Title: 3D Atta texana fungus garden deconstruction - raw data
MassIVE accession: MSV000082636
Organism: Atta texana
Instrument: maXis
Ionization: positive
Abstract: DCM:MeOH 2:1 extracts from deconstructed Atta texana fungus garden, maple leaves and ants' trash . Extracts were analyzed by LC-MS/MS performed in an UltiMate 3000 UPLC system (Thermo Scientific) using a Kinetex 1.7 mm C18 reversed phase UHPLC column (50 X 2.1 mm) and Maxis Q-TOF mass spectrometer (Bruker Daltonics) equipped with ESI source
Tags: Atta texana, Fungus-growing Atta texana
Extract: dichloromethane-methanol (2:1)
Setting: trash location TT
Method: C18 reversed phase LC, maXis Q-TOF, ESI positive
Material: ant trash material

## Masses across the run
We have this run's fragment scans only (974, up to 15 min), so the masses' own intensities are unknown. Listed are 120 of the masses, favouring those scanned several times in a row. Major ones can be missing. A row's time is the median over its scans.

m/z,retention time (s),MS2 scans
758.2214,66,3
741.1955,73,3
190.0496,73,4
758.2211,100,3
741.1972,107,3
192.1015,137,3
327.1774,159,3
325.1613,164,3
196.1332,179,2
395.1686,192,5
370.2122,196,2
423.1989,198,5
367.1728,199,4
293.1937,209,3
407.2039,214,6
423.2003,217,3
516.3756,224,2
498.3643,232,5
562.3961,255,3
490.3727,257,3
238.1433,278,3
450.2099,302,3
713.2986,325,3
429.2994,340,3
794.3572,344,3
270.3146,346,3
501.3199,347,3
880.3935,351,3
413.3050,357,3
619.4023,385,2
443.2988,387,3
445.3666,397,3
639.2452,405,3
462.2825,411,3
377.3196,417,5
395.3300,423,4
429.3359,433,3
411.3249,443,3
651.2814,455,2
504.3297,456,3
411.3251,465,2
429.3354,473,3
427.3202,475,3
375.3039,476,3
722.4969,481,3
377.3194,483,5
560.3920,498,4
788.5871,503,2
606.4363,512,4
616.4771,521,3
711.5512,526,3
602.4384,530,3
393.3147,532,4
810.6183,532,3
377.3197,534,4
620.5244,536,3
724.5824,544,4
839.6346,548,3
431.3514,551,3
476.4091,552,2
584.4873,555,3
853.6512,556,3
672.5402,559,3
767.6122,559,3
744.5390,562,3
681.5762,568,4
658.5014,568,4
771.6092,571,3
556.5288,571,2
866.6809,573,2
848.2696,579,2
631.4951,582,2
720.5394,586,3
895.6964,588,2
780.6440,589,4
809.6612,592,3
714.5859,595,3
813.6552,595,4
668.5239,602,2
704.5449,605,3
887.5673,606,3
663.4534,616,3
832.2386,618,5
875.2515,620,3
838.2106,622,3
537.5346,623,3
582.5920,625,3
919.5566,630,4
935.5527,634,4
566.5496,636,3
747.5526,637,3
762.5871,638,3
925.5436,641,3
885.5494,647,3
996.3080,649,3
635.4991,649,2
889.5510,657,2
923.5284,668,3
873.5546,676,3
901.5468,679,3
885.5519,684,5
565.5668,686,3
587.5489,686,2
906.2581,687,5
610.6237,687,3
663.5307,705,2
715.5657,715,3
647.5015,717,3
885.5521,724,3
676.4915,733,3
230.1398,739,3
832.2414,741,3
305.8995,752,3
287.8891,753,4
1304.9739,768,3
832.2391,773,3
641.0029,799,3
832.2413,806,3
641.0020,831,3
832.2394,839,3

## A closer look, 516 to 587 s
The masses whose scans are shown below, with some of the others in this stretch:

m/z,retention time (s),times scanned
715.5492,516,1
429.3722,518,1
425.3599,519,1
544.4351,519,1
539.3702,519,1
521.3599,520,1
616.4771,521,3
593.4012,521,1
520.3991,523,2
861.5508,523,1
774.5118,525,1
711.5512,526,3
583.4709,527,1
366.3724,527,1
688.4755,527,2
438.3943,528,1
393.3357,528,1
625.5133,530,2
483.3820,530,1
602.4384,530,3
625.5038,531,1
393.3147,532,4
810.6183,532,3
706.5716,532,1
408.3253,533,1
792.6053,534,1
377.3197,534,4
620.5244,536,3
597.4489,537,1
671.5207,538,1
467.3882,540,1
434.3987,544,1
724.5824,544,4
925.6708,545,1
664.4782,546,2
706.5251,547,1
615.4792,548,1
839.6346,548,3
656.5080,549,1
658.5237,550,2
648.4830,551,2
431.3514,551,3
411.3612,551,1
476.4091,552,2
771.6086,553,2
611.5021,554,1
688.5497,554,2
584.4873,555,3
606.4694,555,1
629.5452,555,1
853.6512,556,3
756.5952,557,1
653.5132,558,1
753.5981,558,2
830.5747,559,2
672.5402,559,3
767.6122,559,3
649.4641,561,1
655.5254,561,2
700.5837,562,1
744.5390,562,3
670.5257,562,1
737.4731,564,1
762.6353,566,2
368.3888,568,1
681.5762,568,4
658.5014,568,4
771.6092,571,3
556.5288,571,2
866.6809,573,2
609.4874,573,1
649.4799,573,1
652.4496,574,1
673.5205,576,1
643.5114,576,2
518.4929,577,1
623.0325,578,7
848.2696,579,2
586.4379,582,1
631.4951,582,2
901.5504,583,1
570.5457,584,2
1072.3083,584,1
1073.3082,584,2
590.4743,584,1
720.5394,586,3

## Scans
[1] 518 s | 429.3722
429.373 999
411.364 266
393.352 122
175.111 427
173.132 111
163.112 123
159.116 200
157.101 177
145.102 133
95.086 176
[M+H]+ of C29H48O2; a weak lead is CCC(CCC(C)C1CCC2C3C(=O)C=C4CC(O)CCC4(C)C3CCC12C)C(C)C or something close to it.
Peaks:
  95.086: C7H11+
  145.102: C11H13+
  157.101: C12H13+
  159.116: C12H15+
  163.112: C11H15O+
  173.132: C13H17+
  175.111: C12H15O+
  393.352: C29H45+
Possible structures for C29H48O2 [M+H]+ (probability):
  CCC(CCC(C)C1CCC2C3C(=O)C=C4CC(O)CCC4(C)C3CCC12C)C(C)C 24%
  6alpha-hydroxystigmast-4-en-3-one, CCC(CCC(C)C1CCC2C3CC(O)C4=CC(=O)CCC4(C)C3CCC12C)C(C)C 10%
  CCC(CCC(C)C1CCC2C3C(C=O)=C4CC(O)CCC4(C)C3CCC12C)C(C)C 5%
  something else 61%

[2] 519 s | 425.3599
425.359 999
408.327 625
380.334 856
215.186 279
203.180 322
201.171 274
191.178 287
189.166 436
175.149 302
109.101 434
Low-mass fragments fit 109.101 C8H13+. No formula scored well. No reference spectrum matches.

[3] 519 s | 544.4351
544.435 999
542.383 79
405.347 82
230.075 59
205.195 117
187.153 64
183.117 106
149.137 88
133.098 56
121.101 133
Tentative composition C34H58NO4+.

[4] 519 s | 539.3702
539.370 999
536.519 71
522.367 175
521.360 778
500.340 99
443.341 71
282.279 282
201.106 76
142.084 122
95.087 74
Tentative composition C32H52NaO5+. This scan alone may not settle the call.
Peaks:
  521.360: C32H50NaO4+
  522.367: C32H51NaO4+•
  539.370: precursor

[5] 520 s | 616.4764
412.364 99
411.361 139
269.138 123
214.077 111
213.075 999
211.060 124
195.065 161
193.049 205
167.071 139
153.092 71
Likely siloxane background ion. This scan alone may not settle the call.

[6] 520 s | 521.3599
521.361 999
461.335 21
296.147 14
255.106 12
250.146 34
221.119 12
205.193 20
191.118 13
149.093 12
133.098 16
Ion formula C32H50NaO4+; adduct and structure open. This scan alone may not settle the call.

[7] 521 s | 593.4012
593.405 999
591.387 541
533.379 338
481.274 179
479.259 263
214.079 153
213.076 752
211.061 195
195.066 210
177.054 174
[M+Na]+ of C32H58O8; best candidate, uncertain: tris(2-ethylhexyl) 2-acetyloxypropane-1,2,3-tricarboxylate, CCCCC(CC)COC(=O)CC(CC(=O)OCC(CC)CCCC)(OC(C)=O)C(=O)OCC(CC)CCCC.
Peaks:
  177.054: C10H9O3+
  195.066: C10H11O4+
  211.061: C10H11O5+
  213.076: C10H13O5+
  479.259: C24H40NaO8+
  533.379: C30H54NaO6+
  593.405: precursor
Possible structures for C32H58O8 [M+Na]+ (probability):
  tris(2-ethylhexyl) 2-acetyloxypropane-1,2,3-tricarboxylate, CCCCC(CC)COC(=O)CC(CC(=O)OCC(CC)CCCC)(OC(C)=O)C(=O)OCC(CC)CCCC 56%
  CC(=O)OC(CC(=O)OCCCCCC(C)C)(CC(=O)OCCCCCC(C)C)C(=O)OCCCCCC(C)C 6%
  something else 38%

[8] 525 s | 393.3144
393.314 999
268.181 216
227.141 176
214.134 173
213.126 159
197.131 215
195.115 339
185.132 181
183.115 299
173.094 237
Tentative composition C28H41O+. This scan alone may not settle the call.

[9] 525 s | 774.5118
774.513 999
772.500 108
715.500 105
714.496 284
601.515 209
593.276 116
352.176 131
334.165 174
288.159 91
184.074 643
No formula scored well. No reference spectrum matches.

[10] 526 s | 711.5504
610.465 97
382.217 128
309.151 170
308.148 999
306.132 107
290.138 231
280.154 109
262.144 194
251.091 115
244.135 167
Tentative formulas, best first: C40H75N2O8+ 0.52. Assuming C40H75N2O8+: fragments: 610.465 C35H64NO7+, 308.148 C16H22NO5+, 306.132 C16H20NO5+, 290.138 C16H20NO4+, 280.154 C15H22NO4+, 262.144 C15H20NO3+, 251.091 C13H15O5+. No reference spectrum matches.

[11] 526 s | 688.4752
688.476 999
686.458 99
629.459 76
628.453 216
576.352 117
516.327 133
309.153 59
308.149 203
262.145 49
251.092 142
Neutral losses: C2H4O2 to 628.453. Tentative formulas, best first: C33H71NO11P+ 0.17; C38H67NNaO8+ 0.09. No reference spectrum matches.

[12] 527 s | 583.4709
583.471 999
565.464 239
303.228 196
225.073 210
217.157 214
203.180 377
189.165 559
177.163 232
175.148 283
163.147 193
Ion formula C38H63O4+; adduct and structure open.

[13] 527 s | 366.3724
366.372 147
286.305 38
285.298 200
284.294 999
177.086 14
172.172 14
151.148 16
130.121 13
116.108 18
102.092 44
[M+H]+ of C24H47NO; probably N-cyclohexyloctadecanamide, CCCCCCCCCCCCCCCCCC(=O)NC1CCCCC1 or a near isomer. This scan alone may not settle the call.
Peaks:
  102.092: C5H12NO+
  284.294: C18H38NO+
  366.372: precursor

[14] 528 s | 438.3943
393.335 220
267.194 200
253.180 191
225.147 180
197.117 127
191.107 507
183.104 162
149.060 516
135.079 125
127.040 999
Tentative composition C27H52NO3+. This scan alone may not settle the call.
Peaks:
  127.040: C6H7O3+
  135.079: C9H11O+
  149.060: C9H9O2+
  191.107: C12H15O2+
  197.117: C11H17O3+
  253.180: C15H25O3+
  393.335: C25H45O3+

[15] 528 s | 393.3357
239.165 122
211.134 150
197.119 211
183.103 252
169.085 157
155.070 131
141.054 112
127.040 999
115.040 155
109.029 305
Tentative composition C25H45O3+. This scan alone may not settle the call.
Peaks:
  115.040: C5H7O3+
  127.040: C6H7O3+
  141.054: C7H9O3+
  155.070: C8H11O3+
  169.085: C9H13O3+
  239.165: C14H23O3+

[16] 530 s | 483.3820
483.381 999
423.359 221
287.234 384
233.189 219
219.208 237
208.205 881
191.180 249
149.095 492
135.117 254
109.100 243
Ion C32H51O3+, likely [M+H]+ of C32H50O3; structure open.

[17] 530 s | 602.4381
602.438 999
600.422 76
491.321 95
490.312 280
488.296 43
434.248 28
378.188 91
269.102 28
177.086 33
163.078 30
Tentative composition C34H61NNaO6+.
Peaks:
  269.102: C13H17O6+
  378.188: C18H29NNaO6+
  488.296: C26H43NNaO6+
  490.312: C26H45NNaO6+
  491.321: C26H46NNaO6+•
  602.438: precursor

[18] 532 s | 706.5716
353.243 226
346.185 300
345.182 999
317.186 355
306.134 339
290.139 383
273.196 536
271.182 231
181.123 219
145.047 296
Tentative composition C39H81NO7P+. This scan alone may not settle the call.

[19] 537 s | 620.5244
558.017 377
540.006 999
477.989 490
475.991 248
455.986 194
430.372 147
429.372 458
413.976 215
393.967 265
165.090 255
Tentative composition C38H70NO5+. Some main peaks are unassigned, so the spectrum may be mixed.

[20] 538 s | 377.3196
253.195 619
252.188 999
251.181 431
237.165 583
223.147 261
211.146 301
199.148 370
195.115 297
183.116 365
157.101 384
Tentative composition C28H41+.
Peaks:
  157.101: C12H13+
  183.116: C14H15+
  199.148: C15H19+
  237.165: C18H21+
  252.188: C19H24+•
  253.195: C19H25+
Possible structures (probability):
  CC(C)C(C)C=CC(C)C1CC=C2C3=C(CCC21C)C1(C)CCC(O)CC1=CC3 as [M+H-H2O]+ 8%
  CC(C)C(C)C=CC(C)C1CCC2C3=CC=C4C=CCCC4(C)C3=CCC21C as [M+H]+ 7%
  something else 85%

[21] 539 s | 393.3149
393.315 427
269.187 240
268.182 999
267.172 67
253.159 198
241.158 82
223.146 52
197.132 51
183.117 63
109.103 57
Tentative composition C28H41O+. This scan alone may not settle the call.
Peaks:
  183.117: C14H15+
  197.132: C15H17+
  241.158: C17H21O+
  253.159: C18H21O+
  268.182: C19H24O+•
  393.315: precursor
Possible structures for C28H40O [M+H]+ (probability):
  Ergosta-4,6,8(14),22-tetraen-3-one, CC(C)C(C)C=CC(C)C1CCC2=C3C=CC4=CC(=O)CCC4(C)C3CCC21C 34%
  C=C1C(=CC=C2CCCC3(C)C2CCC3C(C)C=CC=CC=O)CC(C)CC1C 5%
  something else 61%

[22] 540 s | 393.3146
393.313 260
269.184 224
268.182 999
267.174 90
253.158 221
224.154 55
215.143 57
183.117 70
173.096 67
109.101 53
Tentative composition C28H41O+. This scan alone may not settle the call.
Peaks:
  109.101: C8H13+
  173.096: C12H13O+
  183.117: C14H15+
  215.143: C15H19O+
  253.158: C18H21O+
  267.174: C19H23O+
  268.182: C19H24O+•
  393.313: precursor
Possible structures for C28H40O [M+H]+ (probability):
  Ergosta-4,6,8(14),22-tetraen-3-one, CC(C)C(C)C=CC(C)C1CCC2=C3C=CC4=CC(=O)CCC4(C)C3CCC21C 34%
  C=C1C(=CC=C2CCCC3(C)C2CCC3C(C)C=CC=CC=O)CC(C)CC1C 5%
  something else 61%

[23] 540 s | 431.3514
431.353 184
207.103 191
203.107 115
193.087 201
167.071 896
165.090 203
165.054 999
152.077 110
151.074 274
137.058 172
Tentative composition C28H47O3+. This scan alone may not settle the call.
Peaks:
  165.054: C9H9O3+
  165.090: C10H13O2+
  167.071: C9H11O3+
  203.107: C13H15O2+
  431.353: precursor

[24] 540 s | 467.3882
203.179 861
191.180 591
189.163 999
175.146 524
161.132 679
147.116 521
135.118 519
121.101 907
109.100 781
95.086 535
Ion formula C32H51O2+; adduct and structure open. Likely class: Prenol lipids.
Peaks:
  95.086: C7H11+
  109.100: C8H13+
  121.101: C9H13+
  147.116: C11H15+
  161.132: C12H17+
  189.163: C14H21+
  191.180: C14H23+
  203.179: C15H23+

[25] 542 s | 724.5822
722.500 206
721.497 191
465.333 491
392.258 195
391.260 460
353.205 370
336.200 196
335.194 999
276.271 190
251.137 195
Tentative formulas, best first: C39H83NO8P+ 0.14. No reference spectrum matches.

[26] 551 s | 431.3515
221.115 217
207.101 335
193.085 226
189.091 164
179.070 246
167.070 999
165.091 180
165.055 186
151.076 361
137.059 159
Ion C28H47O3+, likely [M+H]+ of C28H46O3; structure open.
Peaks:
  137.059: C8H9O2+
  151.076: C9H11O2+
  165.055: C9H9O3+
  165.091: C10H13O2+
  167.070: C9H11O3+
  179.070: C10H11O3+
  189.091: C12H13O2+
  193.085: C11H13O3+
  207.101: C12H15O3+
Possible structures for C28H46O3 [M+H]+ (probability):
  CC1=C(C)C2=C(CCC(C)(CCCC(C)CCCC(C)CCCC(C)C)O2)C(=O)C1=O 11%
  CC(=CCC1=C(O)C(C)=C(C)C(=O)C1=O)CCCC(C)CCCC(C)CCCC(C)C 6%
  Cc1c(O)cc2c(c1C)OC(C)(CCCC(C)CCCC(C)CCCC(C)C)CC2=O 5%
  Cc1c(O)cc2c(c1C=O)OC(C)(CCCC(C)CCCC(C)CCCC(C)C)CC2 3%
  something else 75%

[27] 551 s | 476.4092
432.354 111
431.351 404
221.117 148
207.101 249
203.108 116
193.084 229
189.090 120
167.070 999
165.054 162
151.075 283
Tentative composition C30H54NO3+. This scan alone may not settle the call.
Peaks:
  151.075: C9H11O2+
  165.054: C9H9O3+
  167.070: C9H11O3+
  207.101: C12H15O3+
  221.117: C13H17O3+
  431.351: C28H47O3+

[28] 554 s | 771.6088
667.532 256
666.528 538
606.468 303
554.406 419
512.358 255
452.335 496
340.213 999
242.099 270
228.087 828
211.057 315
Ion C43H83N2O9+, likely [M+NH4]+ of C43H79NO9; structure open.
Peaks:
  228.087: C10H14NO5+
  340.213: C18H30NO5+
  452.335: C26H46NO5+
  512.358: C28H50NO7+
  554.406: C31H56NO7+
  666.528: C39H72NO7+

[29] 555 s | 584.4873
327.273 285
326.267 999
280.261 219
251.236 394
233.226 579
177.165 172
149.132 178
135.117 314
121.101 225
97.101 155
Ion C34H66NO6+, likely [M+H]+ of C34H65NO6; structure open. Likely class: Carboxylic acids and derivatives.
Peaks:
  97.101: C7H13+
  121.101: C9H13+
  135.117: C10H15+
  149.132: C11H17+
  233.226: C17H29+
  251.236: C17H31O+
  326.267: C19H36NO3+
Possible structures for C34H65NO6 [M+H]+ (probability):
  CC(C)CCCCCCCCCCCC(CC(=O)NCC(=O)O)OC(=O)CC(O)CCCCCCCCCC(C)C (in silico) 19%
  something else 81%

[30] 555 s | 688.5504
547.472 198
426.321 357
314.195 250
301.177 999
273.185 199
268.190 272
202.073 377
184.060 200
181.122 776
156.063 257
No formula scored well. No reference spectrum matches.

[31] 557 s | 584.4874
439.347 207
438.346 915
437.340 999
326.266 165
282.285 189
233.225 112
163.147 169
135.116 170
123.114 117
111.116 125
Ion formula C34H66NO6+; adduct and structure open. This scan alone may not settle the call. Some main peaks are unassigned, so the spectrum may be mixed.

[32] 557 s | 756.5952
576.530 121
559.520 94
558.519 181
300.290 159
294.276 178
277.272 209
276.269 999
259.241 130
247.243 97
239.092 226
Ion C43H82NO9+, likely [M+H]+ of C43H81NO9; structure open.
Peaks:
  239.092: C12H15O5+
  259.241: C19H31+
  276.269: C19H34N+
  300.290: C18H38NO2+
  559.520: C41H67+

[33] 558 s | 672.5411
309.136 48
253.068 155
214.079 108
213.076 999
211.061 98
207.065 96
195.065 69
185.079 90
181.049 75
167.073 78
Tentative composition C38H74NO8+.
Peaks:
  181.049: C9H9O4+
  195.065: C10H11O4+
  207.065: C11H11O4+
  213.076: C10H13O5+

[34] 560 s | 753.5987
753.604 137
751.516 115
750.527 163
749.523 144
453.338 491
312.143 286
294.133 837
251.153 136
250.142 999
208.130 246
Tentatively the lipid HexCer 37:4;O2 (C43H77NO8, [M+NH4]+). This scan alone may not settle the call.
Peaks:
  251.153: C17H19N2+
  294.133: C15H20NO5+
  312.143: C15H22NO6+
  753.604: precursor

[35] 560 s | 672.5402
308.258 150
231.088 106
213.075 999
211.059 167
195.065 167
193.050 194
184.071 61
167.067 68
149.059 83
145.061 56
Tentative composition C38H74NO8+.
Peaks:
  149.059: C9H9O2+
  193.050: C10H9O4+
  195.065: C10H11O4+
  211.059: C10H11O5+
  213.075: C10H13O5+
  231.088: C13H13NO3+•
  308.258: C19H34NO2+

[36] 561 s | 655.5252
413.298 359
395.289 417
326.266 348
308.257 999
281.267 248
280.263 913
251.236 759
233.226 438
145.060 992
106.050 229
Ion C37H71N2O7+, likely [M+H]+ of C37H70N2O7; structure open. Likely class: Carboxylic acids and derivatives.
Peaks:
  106.050: C3H8NO3+
  145.060: C5H9N2O3+
  233.226: C17H29+
  251.236: C17H31O+
  280.263: C18H34NO+
  308.257: C19H34NO2+
  395.289: C22H39N2O4+
Possible structures for C37H70N2O7 [M+H]+ (probability):
  CC(C)CCCCCCCCCCCC(=O)OC(CCCCCCCCCCCC(C)C)CC(=O)NCC(=O)NC(CO)C(=O)O 49%
  NAGlySer 15:0/17:0, CCCCCCCCCCCCCCC(=O)OC(CCCCCCCC)CCCCCCCC(=O)NCC(=O)NC(CO)C(=O)O 5%
  something else 46%

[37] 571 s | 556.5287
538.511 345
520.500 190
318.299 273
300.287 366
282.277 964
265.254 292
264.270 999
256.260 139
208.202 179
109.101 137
Tentative composition C34H70NO4+. This spectrum alone may not be enough to confirm it.

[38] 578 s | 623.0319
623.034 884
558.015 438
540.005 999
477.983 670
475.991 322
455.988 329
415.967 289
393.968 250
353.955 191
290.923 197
No formula scored well. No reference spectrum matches.

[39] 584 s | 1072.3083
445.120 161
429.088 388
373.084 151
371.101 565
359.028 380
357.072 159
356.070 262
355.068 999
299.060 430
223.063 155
Likely siloxane background ion.

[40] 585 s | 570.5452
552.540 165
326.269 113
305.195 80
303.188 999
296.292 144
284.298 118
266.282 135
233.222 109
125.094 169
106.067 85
Tentative composition C35H72NO4+. Some main peaks are unassigned, so the spectrum may be mixed.

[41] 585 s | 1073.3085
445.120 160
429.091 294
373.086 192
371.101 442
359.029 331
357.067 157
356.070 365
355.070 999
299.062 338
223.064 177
Likely siloxane background ion.

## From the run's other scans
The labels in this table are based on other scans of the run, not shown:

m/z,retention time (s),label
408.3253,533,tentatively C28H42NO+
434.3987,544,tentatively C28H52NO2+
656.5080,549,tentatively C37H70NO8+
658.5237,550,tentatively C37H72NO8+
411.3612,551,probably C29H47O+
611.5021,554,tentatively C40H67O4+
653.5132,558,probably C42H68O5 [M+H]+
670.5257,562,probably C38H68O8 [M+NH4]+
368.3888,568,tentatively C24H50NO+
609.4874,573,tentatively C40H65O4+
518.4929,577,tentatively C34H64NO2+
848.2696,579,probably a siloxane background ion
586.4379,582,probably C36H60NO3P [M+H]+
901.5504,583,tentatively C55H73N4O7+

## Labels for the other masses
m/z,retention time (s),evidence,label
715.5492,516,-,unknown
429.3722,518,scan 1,"tentatively CCC(CCC(C)C1CCC2C3C(=O)C=C4CC(O)CCC4(C)C3CCC12C)C(C)C or an isomer, C29H48O2 [M+H]+"
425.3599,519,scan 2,unknown
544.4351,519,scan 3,tentatively C34H58NO4+
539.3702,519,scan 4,tentatively C32H52NaO5+
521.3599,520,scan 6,probably C32H50NaO4+
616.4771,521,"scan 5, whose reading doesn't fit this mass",unknown
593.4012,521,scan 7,"tentatively tris(2-ethylhexyl) 2-acetyloxypropane-1,2,3-tricarboxylate, C32H58O8 [M+Na]+, usually a lab contaminant"
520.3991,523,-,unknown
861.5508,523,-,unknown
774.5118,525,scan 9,unknown
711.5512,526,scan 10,unknown
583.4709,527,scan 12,probably C38H63O4+
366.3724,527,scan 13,"likely N-cyclohexyloctadecanamide or an isomer, C24H47NO [M+H]+, usually a lab contaminant"
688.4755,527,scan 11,unknown
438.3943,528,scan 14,tentatively C27H52NO3+
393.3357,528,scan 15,tentatively C25H45O3+
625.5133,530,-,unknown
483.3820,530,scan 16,probably C32H50O3 [M+H]+
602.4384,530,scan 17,tentatively C34H61NNaO6+
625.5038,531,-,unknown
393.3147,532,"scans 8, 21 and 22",tentatively C28H41O+
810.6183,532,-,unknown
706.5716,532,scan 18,tentatively C39H81NO7P+
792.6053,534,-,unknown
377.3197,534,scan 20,tentatively C28H41+
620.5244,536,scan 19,tentatively C38H70NO5+ (the spectrum may be mixed)
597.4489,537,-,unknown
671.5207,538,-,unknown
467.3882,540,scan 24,C32H51O2+
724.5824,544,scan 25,unknown
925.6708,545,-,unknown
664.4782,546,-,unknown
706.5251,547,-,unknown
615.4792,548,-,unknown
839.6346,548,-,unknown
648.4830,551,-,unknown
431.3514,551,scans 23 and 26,probably C28H46O3 [M+H]+
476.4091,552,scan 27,tentatively C30H54NO3+
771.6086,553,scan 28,probably C43H79NO9 [M+NH4]+
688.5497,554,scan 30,unknown
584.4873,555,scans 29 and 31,probably C34H65NO6 [M+H]+
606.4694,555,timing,probably [M+Na]+ of the molecule that gives 584.4873 (C34H65NO6)
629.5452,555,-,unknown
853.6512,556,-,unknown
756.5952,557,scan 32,probably C43H81NO9 [M+H]+
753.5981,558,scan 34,"tentatively HexCer 37:4;O2, C43H77NO8 [M+NH4]+"
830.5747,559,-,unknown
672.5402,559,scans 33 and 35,tentatively C38H74NO8+
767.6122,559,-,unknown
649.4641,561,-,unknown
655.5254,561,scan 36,probably C37H70N2O7 [M+H]+
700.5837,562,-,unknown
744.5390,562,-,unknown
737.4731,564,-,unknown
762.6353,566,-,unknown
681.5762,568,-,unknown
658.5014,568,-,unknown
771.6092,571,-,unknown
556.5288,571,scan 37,tentatively C34H70NO4+
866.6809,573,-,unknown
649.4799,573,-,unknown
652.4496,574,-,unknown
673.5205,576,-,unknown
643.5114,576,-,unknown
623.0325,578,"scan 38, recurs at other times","unknown (perhaps background, or a peak's tail)"
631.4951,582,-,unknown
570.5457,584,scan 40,tentatively C35H72NO4+ (the spectrum may be mixed)
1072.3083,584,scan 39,probably a siloxane background ion
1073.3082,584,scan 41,probably a siloxane background ion
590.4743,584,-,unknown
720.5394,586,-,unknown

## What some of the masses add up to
- At 555 s, 2 masses probably come from one molecule, C34H65NO6: 584.4873 [M+H]+ and 606.4694 [M+Na]+.